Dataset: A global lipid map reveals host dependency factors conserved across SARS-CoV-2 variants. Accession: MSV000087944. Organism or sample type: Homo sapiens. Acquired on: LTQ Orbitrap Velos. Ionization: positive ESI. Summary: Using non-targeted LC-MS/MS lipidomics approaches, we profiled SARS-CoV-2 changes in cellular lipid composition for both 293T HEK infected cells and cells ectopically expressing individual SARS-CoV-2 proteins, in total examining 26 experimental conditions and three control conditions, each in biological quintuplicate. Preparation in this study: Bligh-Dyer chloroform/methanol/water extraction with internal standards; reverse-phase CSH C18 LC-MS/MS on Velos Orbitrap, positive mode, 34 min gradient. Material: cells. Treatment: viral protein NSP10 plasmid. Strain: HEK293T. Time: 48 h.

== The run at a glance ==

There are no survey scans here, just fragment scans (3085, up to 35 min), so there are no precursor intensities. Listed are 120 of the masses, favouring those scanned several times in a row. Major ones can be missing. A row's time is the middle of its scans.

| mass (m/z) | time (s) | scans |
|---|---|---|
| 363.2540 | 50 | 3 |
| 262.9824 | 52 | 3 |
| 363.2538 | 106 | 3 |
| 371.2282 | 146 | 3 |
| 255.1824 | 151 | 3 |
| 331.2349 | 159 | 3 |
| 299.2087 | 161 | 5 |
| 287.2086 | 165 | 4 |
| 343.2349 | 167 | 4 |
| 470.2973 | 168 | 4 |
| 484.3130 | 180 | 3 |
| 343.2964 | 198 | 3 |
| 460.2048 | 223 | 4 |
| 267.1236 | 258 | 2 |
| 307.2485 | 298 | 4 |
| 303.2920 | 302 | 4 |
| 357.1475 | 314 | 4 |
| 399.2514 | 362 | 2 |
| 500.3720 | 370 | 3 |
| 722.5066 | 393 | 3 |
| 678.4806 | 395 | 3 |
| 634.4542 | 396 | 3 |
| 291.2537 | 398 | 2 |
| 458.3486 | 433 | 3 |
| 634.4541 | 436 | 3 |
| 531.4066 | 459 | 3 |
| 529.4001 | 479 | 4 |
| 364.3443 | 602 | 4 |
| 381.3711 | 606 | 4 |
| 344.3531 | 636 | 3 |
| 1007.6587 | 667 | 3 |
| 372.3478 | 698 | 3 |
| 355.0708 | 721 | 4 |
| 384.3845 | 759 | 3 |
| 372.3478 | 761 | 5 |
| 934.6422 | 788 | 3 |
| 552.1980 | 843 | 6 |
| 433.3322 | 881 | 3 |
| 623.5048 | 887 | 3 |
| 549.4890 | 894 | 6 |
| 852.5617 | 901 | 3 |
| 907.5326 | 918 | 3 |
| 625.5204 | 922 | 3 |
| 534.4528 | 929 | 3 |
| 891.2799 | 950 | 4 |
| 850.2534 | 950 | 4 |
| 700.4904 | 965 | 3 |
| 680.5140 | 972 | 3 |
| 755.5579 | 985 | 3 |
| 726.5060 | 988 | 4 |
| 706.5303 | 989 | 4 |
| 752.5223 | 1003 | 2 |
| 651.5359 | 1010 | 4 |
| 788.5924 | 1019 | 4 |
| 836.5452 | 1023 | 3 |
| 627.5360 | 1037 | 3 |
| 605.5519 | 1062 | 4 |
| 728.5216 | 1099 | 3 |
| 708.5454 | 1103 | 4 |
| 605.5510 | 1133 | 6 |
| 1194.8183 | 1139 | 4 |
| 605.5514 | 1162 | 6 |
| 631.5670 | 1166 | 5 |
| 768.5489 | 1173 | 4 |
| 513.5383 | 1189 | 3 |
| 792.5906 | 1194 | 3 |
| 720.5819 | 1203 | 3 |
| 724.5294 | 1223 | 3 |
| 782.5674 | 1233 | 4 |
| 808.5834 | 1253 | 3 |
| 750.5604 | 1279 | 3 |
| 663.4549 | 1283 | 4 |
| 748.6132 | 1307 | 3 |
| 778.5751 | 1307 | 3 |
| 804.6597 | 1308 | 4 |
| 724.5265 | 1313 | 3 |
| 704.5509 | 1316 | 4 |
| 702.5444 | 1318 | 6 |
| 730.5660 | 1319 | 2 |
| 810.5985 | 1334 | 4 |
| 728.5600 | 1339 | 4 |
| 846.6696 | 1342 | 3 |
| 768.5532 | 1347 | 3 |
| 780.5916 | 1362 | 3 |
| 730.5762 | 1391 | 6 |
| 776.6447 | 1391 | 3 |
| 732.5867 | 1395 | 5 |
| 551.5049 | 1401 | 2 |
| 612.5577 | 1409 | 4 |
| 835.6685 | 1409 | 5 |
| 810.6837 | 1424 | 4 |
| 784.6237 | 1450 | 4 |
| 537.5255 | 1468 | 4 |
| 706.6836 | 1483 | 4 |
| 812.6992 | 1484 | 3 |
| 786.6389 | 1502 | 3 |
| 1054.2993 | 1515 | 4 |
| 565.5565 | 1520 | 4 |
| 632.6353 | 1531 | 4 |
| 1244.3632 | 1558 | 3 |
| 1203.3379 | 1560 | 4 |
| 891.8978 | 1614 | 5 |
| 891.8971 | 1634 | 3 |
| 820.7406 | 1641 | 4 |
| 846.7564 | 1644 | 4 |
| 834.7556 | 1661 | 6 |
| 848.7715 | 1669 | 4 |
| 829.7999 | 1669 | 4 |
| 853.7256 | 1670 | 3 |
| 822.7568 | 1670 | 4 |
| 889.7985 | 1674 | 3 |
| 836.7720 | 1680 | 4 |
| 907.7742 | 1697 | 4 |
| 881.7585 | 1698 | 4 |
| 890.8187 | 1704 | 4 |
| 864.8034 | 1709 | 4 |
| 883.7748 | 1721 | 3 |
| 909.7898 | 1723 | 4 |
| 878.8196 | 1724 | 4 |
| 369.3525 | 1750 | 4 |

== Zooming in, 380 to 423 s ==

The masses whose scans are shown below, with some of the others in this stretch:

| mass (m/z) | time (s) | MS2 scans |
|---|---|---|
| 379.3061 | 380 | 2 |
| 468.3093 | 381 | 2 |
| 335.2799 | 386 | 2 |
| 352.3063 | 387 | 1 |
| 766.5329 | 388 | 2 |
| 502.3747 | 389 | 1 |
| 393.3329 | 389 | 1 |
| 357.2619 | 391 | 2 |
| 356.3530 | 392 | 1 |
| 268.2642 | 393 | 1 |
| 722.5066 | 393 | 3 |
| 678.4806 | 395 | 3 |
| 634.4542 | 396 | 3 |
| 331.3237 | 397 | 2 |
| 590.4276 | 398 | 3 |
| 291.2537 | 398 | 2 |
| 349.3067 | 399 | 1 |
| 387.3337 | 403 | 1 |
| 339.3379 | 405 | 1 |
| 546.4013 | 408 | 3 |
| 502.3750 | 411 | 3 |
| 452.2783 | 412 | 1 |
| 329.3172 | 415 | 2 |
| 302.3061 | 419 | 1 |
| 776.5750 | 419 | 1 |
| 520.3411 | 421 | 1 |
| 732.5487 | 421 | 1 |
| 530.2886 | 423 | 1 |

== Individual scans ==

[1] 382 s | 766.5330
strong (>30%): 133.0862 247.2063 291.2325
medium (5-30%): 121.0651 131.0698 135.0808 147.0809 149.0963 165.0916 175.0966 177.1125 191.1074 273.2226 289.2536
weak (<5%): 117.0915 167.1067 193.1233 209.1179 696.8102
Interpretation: [M+NH4]+ of C39H72O13; a weak lead is CCCCCCCCCc1ccc(OCCOCCOCCOCCOCCOCCOCCOCCOCCOCCOCCOCCO)cc1 or something close to it.
Structure candidates for C39H72O13 [M+NH4]+, most likely first:
- CCCCCCCCCc1ccc(OCCOCCOCCOCCOCCOCCOCCOCCOCCOCCOCCOCCO)cc1 (0.36)
- CCC(C)CCC(CC)c1ccc(OCCOCCOCCOCCOCCOCCOCCOCCOCCOCCOCCOCCO)cc1 (0.04)
- CCCCCCC(C)(C)c1ccc(OCCOCCOCCOCCOCCOCCOCCOCCOCCOCCOCCOCCO)cc1 (0.03)
- not listed (0.57)
Fragment ions:
- 121.0651: C8H9O+
- 131.0698: C6H11O3+
- 133.0862: C6H13O3+
- 135.0808: C9H11O+
- 147.0809: C10H11O+
- 149.0963: C10H13O+
- 165.0916: C10H13O2+
- 167.1067: C10H15O2+
- 175.0966: C8H15O4+
- 177.1125: C8H17O4+
- 191.1074: C12H15O2+
- 193.1233: C12H17O2+
- 209.1179: C12H17O3+
- 247.2063: C17H27O+
- 273.2226: C19H29O+
- 289.2536: C20H33O+
- 291.2325: C19H31O2+

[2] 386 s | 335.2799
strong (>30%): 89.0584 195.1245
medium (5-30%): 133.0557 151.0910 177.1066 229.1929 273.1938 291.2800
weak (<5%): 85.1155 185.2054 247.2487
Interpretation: The ion is C18H39O5+. A better scan would help confirm this.

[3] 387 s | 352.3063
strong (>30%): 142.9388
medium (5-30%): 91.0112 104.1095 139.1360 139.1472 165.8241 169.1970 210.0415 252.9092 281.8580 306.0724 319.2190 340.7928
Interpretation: The ion is C18H42NO5+. This ion alone may not settle the call.

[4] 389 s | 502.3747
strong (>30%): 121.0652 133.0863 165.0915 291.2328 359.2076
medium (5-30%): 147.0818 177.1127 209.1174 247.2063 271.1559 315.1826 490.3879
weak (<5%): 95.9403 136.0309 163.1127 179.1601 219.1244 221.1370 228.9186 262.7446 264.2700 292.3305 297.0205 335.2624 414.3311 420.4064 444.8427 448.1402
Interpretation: [M+NH4]+ of C27H48O7; a weak lead is CCCCCCCCCc1ccc(OCCOCCOCCOCCOCCOCCO)cc1 or something close to it. Class: Benzene and substituted derivatives.
Structure candidates for C27H48O7 [M+NH4]+, most likely first:
- CCCCCCCCCc1ccc(OCCOCCOCCOCCOCCOCCO)cc1 (0.37)
- CCCCCCC(C)(C)c1ccc(OCCOCCOCCOCCOCCOCCO)cc1 (0.29)
- CCC(C)CCC(CC)c1ccc(OCCOCCOCCOCCOCCOCCO)cc1 (0.04)
- not listed (0.30)
Fragment ions:
- 121.0652: C8H9O+
- 165.0915: C10H13O2+
- 209.1174: C12H17O3+
- 247.2063: C17H27O+
- 359.2076: C18H31O7+

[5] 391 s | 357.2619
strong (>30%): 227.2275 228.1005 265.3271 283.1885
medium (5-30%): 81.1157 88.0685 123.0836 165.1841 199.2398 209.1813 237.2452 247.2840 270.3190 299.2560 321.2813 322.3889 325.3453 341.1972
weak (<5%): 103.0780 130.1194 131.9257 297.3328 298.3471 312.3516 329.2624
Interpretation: The ion is C18H38NaO5+. This ion alone may not settle the call. Much of the strong signal is not assigned to this ion.

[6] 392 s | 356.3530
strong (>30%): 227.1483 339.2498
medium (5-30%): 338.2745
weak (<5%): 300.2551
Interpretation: The ion is C22H46NO2+. Much of the strong signal is not assigned to this ion.

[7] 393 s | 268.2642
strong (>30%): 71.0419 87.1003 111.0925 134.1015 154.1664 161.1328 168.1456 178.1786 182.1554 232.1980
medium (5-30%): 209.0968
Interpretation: Tentative composition C17H34NO+. A better scan would help confirm this. Much of the strong signal is not assigned to this ion.

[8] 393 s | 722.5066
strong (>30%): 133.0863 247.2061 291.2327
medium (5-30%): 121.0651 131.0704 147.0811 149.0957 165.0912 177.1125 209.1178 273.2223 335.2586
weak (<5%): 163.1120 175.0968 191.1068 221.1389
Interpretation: [M+NH4]+ of C37H68O12; a weak lead is CCCCCCCCCc1ccc(OCCOCCOCCOCCOCCOCCOCCOCCOCCOCCOCCO)cc1 or something close to it. Class: Phenol ethers.
Structure candidates for C37H68O12 [M+NH4]+, most likely first:
- CCCCCCCCCc1ccc(OCCOCCOCCOCCOCCOCCOCCOCCOCCOCCOCCO)cc1 (0.39)
- CCCCCCC(C)(C)c1ccc(OCCOCCOCCOCCOCCOCCOCCOCCOCCOCCOCCO)cc1 (0.05)
- CCC(C)CCC(CC)c1ccc(OCCOCCOCCOCCOCCOCCOCCOCCOCCOCCOCCO)cc1 (0.05)
- CCCCCC(C)(CC)c1ccc(OCCOCCOCCOCCOCCOCCOCCOCCOCCOCCOCCO)cc1 (0.04)
- not listed (0.47)
Fragment ions:
- 121.0651: C8H9O+
- 131.0704: C6H11O3+
- 133.0863: C6H13O3+
- 147.0811: C10H11O+
- 149.0957: C10H13O+
- 163.1120: C11H15O+
- 165.0912: C10H13O2+
- 177.1125: C8H17O4+
- 209.1178: C12H17O3+
- 221.1389: C10H21O5+
- 247.2061: C17H27O+
- 273.2223: C19H29O+
- 291.2327: C19H31O2+
- 335.2586: C21H35O3+

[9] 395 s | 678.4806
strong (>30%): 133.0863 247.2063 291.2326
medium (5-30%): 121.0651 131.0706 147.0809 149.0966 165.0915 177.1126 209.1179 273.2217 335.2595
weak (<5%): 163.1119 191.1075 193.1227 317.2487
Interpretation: [M+NH4]+ of C35H64O11; a weak lead is CCCCCCCCCc1ccc(OCCOCCOCCOCCOCCOCCOCCOCCOCCOCCO)cc1 or something close to it.
Structure candidates for C35H64O11 [M+NH4]+, most likely first:
- CCCCCCCCCc1ccc(OCCOCCOCCOCCOCCOCCOCCOCCOCCOCCO)cc1 (0.34)
- CC(C)CC(C)CC(C)c1ccc(OCCOCCOCCOCCOCCOCCOCCOCCOCCOCCO)cc1 (0.06)
- CCC(C)CCC(CC)c1ccc(OCCOCCOCCOCCOCCOCCOCCOCCOCCOCCO)cc1 (0.06)
- CCCCCCC(C)(C)c1ccc(OCCOCCOCCOCCOCCOCCOCCOCCOCCOCCO)cc1 (0.04)
- CC(C)CCCCCCc1ccc(OCCOCCOCCOCCOCCOCCOCCOCCOCCOCCO)cc1 (0.03)
- not listed (0.47)
Fragment ions:
- 121.0651: C8H9O+
- 131.0706: C6H11O3+
- 133.0863: C6H13O3+
- 147.0809: C10H11O+
- 149.0966: C10H13O+
- 165.0915: C10H13O2+
- 177.1126: C8H17O4+
- 191.1075: C12H15O2+
- 209.1179: C12H17O3+
- 247.2063: C17H27O+
- 273.2217: C19H29O+
- 291.2326: C19H31O2+
- 335.2595: C21H35O3+

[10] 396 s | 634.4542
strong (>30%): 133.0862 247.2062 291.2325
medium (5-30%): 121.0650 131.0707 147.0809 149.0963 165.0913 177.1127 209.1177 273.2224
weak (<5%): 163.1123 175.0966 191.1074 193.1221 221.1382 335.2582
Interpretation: [M+NH4]+ of C33H60O10; best candidate, uncertain: Nonoxynol-9, CCCCCCCCCc1ccc(OCCOCCOCCOCCOCCOCCOCCOCCOCCO)cc1. Class: Phenol ethers.
Structure candidates for C33H60O10 [M+NH4]+, most likely first:
- Nonoxynol-9, CCCCCCCCCc1ccc(OCCOCCOCCOCCOCCOCCOCCOCCOCCO)cc1 (0.52)
- CCC(C)CCC(CC)c1ccc(OCCOCCOCCOCCOCCOCCOCCOCCOCCO)cc1 (0.07)
- CCC(C)CC(C)(CC)c1ccc(OCCOCCOCCOCCOCCOCCOCCOCCOCCO)cc1 (0.06)
- CCCCCCC(C)(C)c1ccc(OCCOCCOCCOCCOCCOCCOCCOCCOCCO)cc1 (0.05)
- not listed (0.30)
Fragment ions:
- 121.0650: C8H9O+
- 131.0707: C6H11O3+
- 133.0862: C6H13O3+
- 147.0809: C10H11O+
- 149.0963: C10H13O+
- 163.1123: C11H15O+
- 165.0913: C10H13O2+
- 177.1127: C8H17O4+
- 191.1074: C12H15O2+
- 209.1177: C12H17O3+
- 247.2062: C17H27O+
- 273.2224: C19H29O+
- 291.2325: C19H31O2+
- 335.2582: C21H35O3+

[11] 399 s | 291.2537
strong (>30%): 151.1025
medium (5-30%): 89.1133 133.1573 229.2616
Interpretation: Tentative composition C16H35O4+. A better scan would help confirm this. Much of the strong signal is not assigned to this ion.

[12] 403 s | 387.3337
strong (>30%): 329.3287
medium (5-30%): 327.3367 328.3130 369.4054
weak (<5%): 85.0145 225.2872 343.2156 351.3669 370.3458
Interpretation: Ranked ion formulas (unconfirmed): C20H43N4O3+, score 0.13. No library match.

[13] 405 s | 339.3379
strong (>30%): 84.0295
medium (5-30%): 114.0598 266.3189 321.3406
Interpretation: The ion is C21H43N2O+. A better scan would help confirm this. Much of the strong signal is not assigned to this ion.

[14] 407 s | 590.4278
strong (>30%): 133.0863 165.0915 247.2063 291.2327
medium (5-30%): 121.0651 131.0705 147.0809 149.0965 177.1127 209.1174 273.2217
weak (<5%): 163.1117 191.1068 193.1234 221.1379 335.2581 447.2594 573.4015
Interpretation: [M+NH4]+ of C31H56O9; a weak lead is CCCCCCCCCc1ccc(OCCOCCOCCOCCOCCOCCOCCOCCO)cc1 or something close to it.
Structure candidates for C31H56O9 [M+NH4]+, most likely first:
- CCCCCCCCCc1ccc(OCCOCCOCCOCCOCCOCCOCCOCCO)cc1 (0.32)
- CCCCCCC(C)(C)c1ccc(OCCOCCOCCOCCOCCOCCOCCOCCO)cc1 (0.06)
- CCC(C)CCC(CC)c1ccc(OCCOCCOCCOCCOCCOCCOCCOCCO)cc1 (0.04)
- CCCCC(CCCC)c1ccc(OCCOCCOCCOCCOCCOCCOCCOCCO)cc1 (0.04)
- CCCCCC(C)(CC)c1ccc(OCCOCCOCCOCCOCCOCCOCCOCCO)cc1 (0.03)
- not listed (0.51)
Fragment ions:
- 121.0651: C8H9O+
- 131.0705: C6H11O3+
- 147.0809: C10H11O+
- 149.0965: C10H13O+
- 165.0915: C10H13O2+
- 209.1174: C12H17O3+
- 247.2063: C17H27O+
- 273.2217: C19H29O+
- 291.2327: C19H31O2+
- 447.2594: C22H39O9+

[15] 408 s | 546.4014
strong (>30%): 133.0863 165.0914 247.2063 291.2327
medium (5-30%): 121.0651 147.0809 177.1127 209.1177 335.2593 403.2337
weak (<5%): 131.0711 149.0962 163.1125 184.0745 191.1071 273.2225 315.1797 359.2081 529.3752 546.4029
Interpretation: [M+NH4]+ of C29H52O8; a weak lead is CCCCCCCCCc1ccc(OCCOCCOCCOCCOCCOCCOCCO)cc1 or something close to it.
Structure candidates for C29H52O8 [M+NH4]+, most likely first:
- CCCCCCCCCc1ccc(OCCOCCOCCOCCOCCOCCOCCO)cc1 (0.21)
- CCCCCCC(C)(C)c1ccc(OCCOCCOCCOCCOCCOCCOCCO)cc1 (0.17)
- not listed (0.62)
Fragment ions:
- 121.0651: C8H9O+
- 147.0809: C10H11O+
- 165.0914: C10H13O2+
- 191.1071: C12H15O2+
- 209.1177: C12H17O3+
- 247.2063: C17H27O+
- 273.2225: C19H29O+
- 291.2327: C19H31O2+
- 403.2337: C20H35O8+
- 546.4029: precursor

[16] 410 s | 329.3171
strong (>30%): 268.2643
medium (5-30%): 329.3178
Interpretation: The ion is C19H41N2O2+. A better scan would help confirm this.
Fragment ions:
- 268.2643: C17H34NO+ (C2H7NO lost)
- 329.3178: precursor

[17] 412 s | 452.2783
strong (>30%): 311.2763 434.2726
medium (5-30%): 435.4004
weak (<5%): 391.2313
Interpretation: The ion is C21H43NO7P+. A better scan would help confirm this.

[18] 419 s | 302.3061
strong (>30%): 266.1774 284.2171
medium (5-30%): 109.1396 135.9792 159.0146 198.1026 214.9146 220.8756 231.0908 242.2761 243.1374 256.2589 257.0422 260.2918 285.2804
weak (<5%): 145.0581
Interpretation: The ion is C18H40NO2+. Much of the strong signal is not assigned to this ion.

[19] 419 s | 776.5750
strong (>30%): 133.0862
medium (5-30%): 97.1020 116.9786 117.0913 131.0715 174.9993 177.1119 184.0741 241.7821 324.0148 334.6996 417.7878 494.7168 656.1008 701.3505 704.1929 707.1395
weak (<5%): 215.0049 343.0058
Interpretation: [M+NH4]+ of C38H78O14; a weak lead is CCCCCCCCCCCCOCCOCCOCCOCCOCCOCCOCCOCCOCCOCCOCCOCCOCCO or something close to it. Class: Organooxygen compounds.
Fragment ions:
- 97.1020: C7H13+
- 117.0913: C6H13O2+
- 131.0715: C6H11O3+
- 133.0862: C6H13O3+
- 177.1119: C8H17O4+

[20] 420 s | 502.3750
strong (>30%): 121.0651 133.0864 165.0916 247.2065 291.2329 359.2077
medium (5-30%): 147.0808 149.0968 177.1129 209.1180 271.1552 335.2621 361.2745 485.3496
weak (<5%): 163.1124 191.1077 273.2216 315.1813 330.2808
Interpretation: [M+NH4]+ of C27H48O7; a weak lead is CCCCCCCCCc1ccc(OCCOCCOCCOCCOCCOCCO)cc1 or something close to it. Class: Benzene and substituted derivatives.
Structure candidates for C27H48O7 [M+NH4]+, most likely first:
- CCCCCCCCCc1ccc(OCCOCCOCCOCCOCCOCCO)cc1 (0.37)
- CCCCCCC(C)(C)c1ccc(OCCOCCOCCOCCOCCOCCO)cc1 (0.29)
- CCC(C)CCC(CC)c1ccc(OCCOCCOCCOCCOCCOCCO)cc1 (0.04)
- not listed (0.30)
Fragment ions:
- 121.0651: C8H9O+
- 147.0808: C10H11O+
- 149.0968: C10H13O+
- 165.0916: C10H13O2+
- 209.1180: C12H17O3+
- 247.2065: C17H27O+
- 271.1552: C14H23O5+
- 315.1813: C16H27O6+
- 359.2077: C18H31O7+
- 485.3496: C27H49O7+ (NH3 lost)

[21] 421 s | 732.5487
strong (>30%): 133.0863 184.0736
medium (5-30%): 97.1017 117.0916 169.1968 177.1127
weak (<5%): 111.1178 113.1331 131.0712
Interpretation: By mass alone: 133.0863 C6H13O3+, 117.0916 C6H13O2+, 97.1017 C7H13+. No formula scored well. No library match.

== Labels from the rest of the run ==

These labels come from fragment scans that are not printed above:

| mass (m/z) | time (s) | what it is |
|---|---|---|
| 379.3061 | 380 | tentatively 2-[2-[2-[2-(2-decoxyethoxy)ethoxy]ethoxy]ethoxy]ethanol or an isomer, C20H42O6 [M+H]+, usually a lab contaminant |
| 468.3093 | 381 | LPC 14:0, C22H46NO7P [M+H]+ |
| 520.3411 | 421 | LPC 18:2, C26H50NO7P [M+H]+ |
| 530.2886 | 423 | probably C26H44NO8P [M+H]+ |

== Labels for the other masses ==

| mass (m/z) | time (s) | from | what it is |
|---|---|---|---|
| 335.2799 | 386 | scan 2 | probably C18H39O5+ |
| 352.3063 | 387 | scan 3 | probably C18H42NO5+ |
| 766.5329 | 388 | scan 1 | tentatively CCCCCCCCCc1ccc(OCCOCCOCCOCCOCCOCCOCCOCCOCCOCCOCCOCCO)cc1 or an isomer, C39H72O13 [M+NH4]+, usually a lab contaminant |
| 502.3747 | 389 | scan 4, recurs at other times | tentatively CCCCCCCCCc1ccc(OCCOCCOCCOCCOCCOCCO)cc1 or an isomer, C27H48O7 [M+NH4]+, usually a lab contaminant (perhaps background, or a peak's tail) |
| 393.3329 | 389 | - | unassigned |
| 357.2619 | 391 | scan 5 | probably C18H38NaO5+ (the spectrum may be mixed) |
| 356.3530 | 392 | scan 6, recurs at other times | probably C22H46NO2+ (the spectrum may be mixed) (perhaps background, or a peak's tail) |
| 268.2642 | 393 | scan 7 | tentatively C17H34NO+ (the spectrum may be mixed) |
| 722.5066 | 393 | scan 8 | tentatively CCCCCCCCCc1ccc(OCCOCCOCCOCCOCCOCCOCCOCCOCCOCCOCCO)cc1 or an isomer, C37H68O12 [M+NH4]+, usually a lab contaminant |
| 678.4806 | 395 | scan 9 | tentatively CCCCCCCCCc1ccc(OCCOCCOCCOCCOCCOCCOCCOCCOCCOCCO)cc1 or an isomer, C35H64O11 [M+NH4]+, usually a lab contaminant |
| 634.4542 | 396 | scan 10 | tentatively Nonoxynol-9, C33H60O10 [M+NH4]+, usually a lab contaminant |
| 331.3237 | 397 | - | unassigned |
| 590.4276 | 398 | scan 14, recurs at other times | tentatively CCCCCCCCCc1ccc(OCCOCCOCCOCCOCCOCCOCCOCCO)cc1 or an isomer, C31H56O9 [M+NH4]+, usually a lab contaminant (perhaps background, or a peak's tail) |
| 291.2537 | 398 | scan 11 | tentatively C16H35O4+ (the spectrum may be mixed) |
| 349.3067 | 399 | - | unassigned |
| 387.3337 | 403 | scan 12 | unassigned |
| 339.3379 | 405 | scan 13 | probably C21H43N2O+ (the spectrum may be mixed) |
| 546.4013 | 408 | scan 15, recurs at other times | tentatively CCCCCCCCCc1ccc(OCCOCCOCCOCCOCCOCCOCCO)cc1 or an isomer, C29H52O8 [M+NH4]+, usually a lab contaminant (perhaps background, or a peak's tail) |
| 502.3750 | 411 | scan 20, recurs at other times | tentatively CCCCCCCCCc1ccc(OCCOCCOCCOCCOCCOCCO)cc1 or an isomer, C27H48O7 [M+NH4]+, usually a lab contaminant (perhaps background, or a peak's tail) |
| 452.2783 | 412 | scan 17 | probably C21H43NO7P+ |
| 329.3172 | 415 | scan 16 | probably C19H41N2O2+ |
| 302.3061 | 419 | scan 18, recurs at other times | probably C18H40NO2+ (the spectrum may be mixed) (perhaps background, or a peak's tail) |
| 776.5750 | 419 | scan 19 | tentatively CCCCCCCCCCCCOCCOCCOCCOCCOCCOCCOCCOCCOCCOCCOCCOCCOCCO or an isomer, C38H78O14 [M+NH4]+, usually a lab contaminant |
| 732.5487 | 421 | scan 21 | unassigned |